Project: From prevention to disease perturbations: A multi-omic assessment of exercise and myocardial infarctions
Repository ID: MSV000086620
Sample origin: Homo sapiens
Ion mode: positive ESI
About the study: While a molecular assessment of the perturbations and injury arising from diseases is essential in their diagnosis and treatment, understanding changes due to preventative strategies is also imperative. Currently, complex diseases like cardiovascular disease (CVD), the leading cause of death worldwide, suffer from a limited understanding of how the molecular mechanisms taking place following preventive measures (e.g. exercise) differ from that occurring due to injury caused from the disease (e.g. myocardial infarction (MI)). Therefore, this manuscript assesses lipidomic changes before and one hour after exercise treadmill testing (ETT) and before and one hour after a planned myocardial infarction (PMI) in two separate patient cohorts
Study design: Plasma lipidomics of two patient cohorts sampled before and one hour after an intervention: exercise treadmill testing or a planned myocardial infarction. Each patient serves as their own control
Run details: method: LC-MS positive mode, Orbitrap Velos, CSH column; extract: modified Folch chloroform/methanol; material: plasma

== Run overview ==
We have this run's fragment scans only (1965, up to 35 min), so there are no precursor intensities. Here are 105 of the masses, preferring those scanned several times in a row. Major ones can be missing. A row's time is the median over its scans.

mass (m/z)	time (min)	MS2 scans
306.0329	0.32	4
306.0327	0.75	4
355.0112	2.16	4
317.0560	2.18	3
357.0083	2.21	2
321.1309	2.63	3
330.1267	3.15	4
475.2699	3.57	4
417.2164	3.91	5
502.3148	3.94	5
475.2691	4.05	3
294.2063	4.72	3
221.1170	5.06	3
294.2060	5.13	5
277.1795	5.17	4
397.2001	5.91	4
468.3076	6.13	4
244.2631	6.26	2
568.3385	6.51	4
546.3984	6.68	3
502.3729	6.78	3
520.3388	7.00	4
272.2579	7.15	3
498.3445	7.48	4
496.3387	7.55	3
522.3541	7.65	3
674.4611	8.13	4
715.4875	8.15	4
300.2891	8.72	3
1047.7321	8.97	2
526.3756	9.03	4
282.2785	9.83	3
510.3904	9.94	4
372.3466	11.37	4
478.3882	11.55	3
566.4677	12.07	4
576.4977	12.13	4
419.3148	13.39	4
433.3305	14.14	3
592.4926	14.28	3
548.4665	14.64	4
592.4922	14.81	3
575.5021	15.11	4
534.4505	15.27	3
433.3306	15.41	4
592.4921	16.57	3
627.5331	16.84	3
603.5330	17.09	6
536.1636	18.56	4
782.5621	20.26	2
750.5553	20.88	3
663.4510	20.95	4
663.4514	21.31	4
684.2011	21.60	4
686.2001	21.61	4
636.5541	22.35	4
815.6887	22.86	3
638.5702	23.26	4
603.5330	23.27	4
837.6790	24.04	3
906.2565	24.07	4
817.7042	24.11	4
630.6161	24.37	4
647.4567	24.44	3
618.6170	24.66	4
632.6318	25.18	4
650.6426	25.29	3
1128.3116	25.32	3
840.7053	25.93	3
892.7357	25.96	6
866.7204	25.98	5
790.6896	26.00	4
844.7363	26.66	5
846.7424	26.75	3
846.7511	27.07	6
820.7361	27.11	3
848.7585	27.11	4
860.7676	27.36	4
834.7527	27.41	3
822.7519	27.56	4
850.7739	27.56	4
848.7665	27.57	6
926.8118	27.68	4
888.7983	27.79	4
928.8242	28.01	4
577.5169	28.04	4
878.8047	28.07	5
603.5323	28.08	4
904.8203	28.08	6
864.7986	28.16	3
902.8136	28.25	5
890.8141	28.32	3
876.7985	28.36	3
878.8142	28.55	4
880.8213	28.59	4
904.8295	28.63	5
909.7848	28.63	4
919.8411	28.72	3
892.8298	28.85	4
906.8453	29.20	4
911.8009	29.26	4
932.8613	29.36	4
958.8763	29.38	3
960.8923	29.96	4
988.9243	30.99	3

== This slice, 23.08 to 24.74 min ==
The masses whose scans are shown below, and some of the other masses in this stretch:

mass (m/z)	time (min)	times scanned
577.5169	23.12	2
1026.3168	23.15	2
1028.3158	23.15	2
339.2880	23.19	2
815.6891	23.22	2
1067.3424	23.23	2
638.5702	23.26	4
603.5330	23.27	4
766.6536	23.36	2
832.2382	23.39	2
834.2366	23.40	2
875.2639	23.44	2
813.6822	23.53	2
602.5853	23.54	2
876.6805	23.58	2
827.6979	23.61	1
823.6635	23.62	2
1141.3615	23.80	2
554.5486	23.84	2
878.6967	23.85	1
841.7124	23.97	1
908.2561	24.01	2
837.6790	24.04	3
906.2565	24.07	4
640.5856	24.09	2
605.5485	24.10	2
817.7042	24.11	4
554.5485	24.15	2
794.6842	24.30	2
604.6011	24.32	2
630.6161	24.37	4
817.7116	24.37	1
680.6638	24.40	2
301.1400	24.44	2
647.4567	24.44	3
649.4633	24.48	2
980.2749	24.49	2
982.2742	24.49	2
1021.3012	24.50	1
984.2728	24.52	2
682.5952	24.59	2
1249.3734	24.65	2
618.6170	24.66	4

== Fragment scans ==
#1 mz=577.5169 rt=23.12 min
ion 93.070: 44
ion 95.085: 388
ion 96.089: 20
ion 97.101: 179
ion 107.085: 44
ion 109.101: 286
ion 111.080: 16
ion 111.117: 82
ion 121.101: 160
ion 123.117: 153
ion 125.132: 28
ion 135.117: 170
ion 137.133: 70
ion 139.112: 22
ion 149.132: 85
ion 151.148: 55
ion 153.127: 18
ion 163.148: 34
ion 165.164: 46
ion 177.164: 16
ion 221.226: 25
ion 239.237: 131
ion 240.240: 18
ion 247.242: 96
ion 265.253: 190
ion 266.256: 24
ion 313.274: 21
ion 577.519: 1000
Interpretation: Ion formula C37H69O4+; adduct and structure open. Likely class: Glycerolipids.

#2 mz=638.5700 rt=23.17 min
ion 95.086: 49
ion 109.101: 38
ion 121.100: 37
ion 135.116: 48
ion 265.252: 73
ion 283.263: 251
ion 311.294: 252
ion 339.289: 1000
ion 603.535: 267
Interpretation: [M+NH4]+ of DG 18:1_18:1, C39H72O5 (rule-based lipid annotation).

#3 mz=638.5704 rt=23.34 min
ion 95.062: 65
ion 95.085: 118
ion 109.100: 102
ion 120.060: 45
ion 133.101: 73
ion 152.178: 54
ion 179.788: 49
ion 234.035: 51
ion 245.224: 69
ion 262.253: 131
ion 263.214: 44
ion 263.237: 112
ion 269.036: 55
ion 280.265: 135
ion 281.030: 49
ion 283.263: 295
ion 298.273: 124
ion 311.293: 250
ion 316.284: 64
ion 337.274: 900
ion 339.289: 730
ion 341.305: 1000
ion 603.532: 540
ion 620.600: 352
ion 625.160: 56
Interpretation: Fragments are those of a diacylglycerol. Mass fits DG 36:2, C39H72O5, as [M+NH4]+.

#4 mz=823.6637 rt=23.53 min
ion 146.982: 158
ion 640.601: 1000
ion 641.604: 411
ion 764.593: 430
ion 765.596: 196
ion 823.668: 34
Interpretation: C46H93N2NaO6P+; most likely C46H93N2O6P as [M+Na]+. No structure assigned. Likely class: Sphingolipids.

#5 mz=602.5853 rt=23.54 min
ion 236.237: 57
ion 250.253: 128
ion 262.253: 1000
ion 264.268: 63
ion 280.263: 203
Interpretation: Ion formula C40H76NO2+; adduct and structure open. Likely class: Fatty Acyls.

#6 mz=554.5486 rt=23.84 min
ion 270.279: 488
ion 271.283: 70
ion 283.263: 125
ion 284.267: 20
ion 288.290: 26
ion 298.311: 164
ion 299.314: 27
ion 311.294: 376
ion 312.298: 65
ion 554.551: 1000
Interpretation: Ion formula C35H72NO3+; adduct and structure open.

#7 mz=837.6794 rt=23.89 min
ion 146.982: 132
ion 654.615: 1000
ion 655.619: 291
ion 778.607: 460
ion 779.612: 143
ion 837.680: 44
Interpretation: C47H95N2NaO6P+; most likely C47H95N2O6P as [M+Na]+. No structure assigned. Likely class: Sphingolipids.

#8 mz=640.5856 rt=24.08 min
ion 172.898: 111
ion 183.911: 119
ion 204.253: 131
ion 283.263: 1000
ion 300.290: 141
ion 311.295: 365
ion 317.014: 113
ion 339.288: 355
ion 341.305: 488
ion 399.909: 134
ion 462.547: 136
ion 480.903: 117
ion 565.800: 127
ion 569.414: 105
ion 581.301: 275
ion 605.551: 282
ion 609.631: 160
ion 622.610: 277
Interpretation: Level 3: DG 18:0_18:1 | C39H74O5 | [M+NH4]+.

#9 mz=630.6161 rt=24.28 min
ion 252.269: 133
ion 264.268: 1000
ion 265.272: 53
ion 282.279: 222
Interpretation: [M+H-H2O]+ of Cer 18:1;O2/24:1, C42H81NO3 (rule-based lipid annotation).

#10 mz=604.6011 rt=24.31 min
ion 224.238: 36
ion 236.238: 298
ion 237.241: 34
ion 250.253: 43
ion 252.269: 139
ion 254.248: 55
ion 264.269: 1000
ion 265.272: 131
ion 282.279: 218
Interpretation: Fragments are those of a ceramide. Mass fits Cer 18:1;O2/22:0, C40H79NO3, as [M+H-H2O]+.

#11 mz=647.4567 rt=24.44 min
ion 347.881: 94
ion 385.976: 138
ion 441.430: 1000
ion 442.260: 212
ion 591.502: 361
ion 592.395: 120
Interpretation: Ion formula C42H64O3P+; adduct and structure open. A better scan would help confirm this.

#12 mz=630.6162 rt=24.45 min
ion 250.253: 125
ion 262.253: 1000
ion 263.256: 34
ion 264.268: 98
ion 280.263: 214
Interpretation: Ion formula C42H80NO2+; adduct and structure open. Likely class: Fatty Acyls.

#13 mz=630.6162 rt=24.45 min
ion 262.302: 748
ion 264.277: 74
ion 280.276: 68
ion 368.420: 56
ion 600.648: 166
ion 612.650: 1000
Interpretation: Ion formula C42H80NO2+; adduct and structure open. A better scan would help confirm this. Some main peaks are unassigned, so the spectrum may be mixed.

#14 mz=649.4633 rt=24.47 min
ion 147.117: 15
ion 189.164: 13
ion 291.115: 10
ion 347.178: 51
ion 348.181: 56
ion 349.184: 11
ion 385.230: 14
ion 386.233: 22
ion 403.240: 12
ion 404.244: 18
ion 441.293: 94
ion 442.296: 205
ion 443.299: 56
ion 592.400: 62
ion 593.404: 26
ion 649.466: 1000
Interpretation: Best ion formula, uncertain: C42H64O3P+. The selected precursor is its M+2 isotope peak.

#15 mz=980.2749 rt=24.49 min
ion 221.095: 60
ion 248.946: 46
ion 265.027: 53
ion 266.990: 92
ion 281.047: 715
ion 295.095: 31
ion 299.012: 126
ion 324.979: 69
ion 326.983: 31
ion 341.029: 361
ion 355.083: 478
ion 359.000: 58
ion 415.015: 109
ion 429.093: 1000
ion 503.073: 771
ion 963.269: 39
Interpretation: Reads as siloxane background ion. A better scan would help confirm this.

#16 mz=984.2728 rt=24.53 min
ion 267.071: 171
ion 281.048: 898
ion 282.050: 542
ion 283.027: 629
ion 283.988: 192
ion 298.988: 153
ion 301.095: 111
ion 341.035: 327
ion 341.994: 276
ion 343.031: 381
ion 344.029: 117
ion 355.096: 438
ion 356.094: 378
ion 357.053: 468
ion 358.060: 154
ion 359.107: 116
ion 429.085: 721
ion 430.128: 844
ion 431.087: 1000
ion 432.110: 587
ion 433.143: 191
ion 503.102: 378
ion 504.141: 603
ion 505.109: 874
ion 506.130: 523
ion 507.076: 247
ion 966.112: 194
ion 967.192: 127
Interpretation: Reads as siloxane background ion. A better scan would help confirm this.

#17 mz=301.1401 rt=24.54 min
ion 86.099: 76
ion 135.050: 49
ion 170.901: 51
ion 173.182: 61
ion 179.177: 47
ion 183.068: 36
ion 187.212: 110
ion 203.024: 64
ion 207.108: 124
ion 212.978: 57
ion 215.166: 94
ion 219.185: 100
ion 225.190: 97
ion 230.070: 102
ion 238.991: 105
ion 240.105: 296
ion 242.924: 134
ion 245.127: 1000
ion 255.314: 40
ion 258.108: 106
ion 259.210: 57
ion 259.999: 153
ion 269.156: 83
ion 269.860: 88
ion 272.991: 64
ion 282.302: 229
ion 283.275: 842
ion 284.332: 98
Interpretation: Best ion formula, uncertain: C16H22NaO4+. A better scan would help confirm this.

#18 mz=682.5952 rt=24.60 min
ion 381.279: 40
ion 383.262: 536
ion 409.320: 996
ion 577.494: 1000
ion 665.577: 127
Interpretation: Best ion formula, uncertain: C41H80NO6+. A better scan would help confirm this. Some main peaks are unassigned, so the spectrum may be mixed.

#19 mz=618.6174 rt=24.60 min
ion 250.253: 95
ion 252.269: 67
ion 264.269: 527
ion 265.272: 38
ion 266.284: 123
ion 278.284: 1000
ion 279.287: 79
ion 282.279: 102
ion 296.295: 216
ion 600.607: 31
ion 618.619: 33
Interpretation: Lipid: Cer 41:1;O2 (C41H81NO3, [M+H-H2O]+).

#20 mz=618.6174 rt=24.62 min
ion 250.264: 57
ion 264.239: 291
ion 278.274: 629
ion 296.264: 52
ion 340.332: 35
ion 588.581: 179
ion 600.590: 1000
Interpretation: Ion formula C41H80NO2+; adduct and structure open. A better scan would help confirm this.

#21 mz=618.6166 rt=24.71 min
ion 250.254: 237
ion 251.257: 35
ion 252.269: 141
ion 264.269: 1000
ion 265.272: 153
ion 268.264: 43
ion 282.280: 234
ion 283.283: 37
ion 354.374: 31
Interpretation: Lipid: Cer 18:1;O2/23:0 (C41H81NO3, [M+H-H2O]+). Double-bond positions are not determined.

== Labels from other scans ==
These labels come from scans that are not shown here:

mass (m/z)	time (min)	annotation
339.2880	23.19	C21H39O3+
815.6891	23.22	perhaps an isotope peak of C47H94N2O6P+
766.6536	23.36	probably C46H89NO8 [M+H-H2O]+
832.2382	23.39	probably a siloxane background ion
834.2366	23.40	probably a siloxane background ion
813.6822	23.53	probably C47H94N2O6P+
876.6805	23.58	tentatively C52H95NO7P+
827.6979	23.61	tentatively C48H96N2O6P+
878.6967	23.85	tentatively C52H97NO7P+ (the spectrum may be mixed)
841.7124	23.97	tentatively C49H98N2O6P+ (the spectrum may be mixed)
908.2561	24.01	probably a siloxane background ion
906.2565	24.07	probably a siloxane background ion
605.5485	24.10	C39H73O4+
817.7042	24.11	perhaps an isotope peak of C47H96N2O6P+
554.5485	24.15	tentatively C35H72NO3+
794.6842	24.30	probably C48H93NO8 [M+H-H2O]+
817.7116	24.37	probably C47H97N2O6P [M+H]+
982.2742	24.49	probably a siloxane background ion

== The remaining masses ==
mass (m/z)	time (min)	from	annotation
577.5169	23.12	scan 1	C37H69O4+
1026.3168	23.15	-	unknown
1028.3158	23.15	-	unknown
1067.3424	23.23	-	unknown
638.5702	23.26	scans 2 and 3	DG 18:1_18:1, C39H72O5 [M+NH4]+
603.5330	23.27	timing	probably [M+H-H2O]+ of the molecule that gives 638.5702 (DG 18:1_18:1)
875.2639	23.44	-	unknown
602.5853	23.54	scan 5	C40H76NO2+
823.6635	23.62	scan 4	probably C46H93N2O6P [M+Na]+
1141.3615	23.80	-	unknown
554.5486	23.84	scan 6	C35H72NO3+
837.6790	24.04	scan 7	probably C47H95N2O6P [M+Na]+
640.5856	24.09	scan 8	DG 18:0_18:1, C39H74O5 [M+NH4]+
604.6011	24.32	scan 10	Cer 18:1;O2/22:0, C40H79NO3 [M+H-H2O]+
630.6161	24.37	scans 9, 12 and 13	Cer 18:1;O2/24:1, C42H81NO3 [M+H-H2O]+
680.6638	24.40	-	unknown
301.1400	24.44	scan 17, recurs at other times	tentatively C16H22NaO4+ (perhaps background, or a peak's tail)
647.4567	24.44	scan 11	probably C42H64O3P+
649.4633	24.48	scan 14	perhaps an isotope peak of C42H64O3P+
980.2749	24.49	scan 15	probably a siloxane background ion
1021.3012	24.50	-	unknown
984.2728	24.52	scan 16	probably a siloxane background ion
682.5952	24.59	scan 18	tentatively C41H80NO6+ (the spectrum may be mixed)
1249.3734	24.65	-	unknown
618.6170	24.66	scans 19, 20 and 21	Cer 41:1;O2, C41H81NO3 [M+H-H2O]+

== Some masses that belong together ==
- At 23.26 min, 2 masses probably come from one molecule, DG 18:1_18:1 (C39H72O5): 638.5702 [M+NH4]+ and 603.5330 [M+H-H2O]+.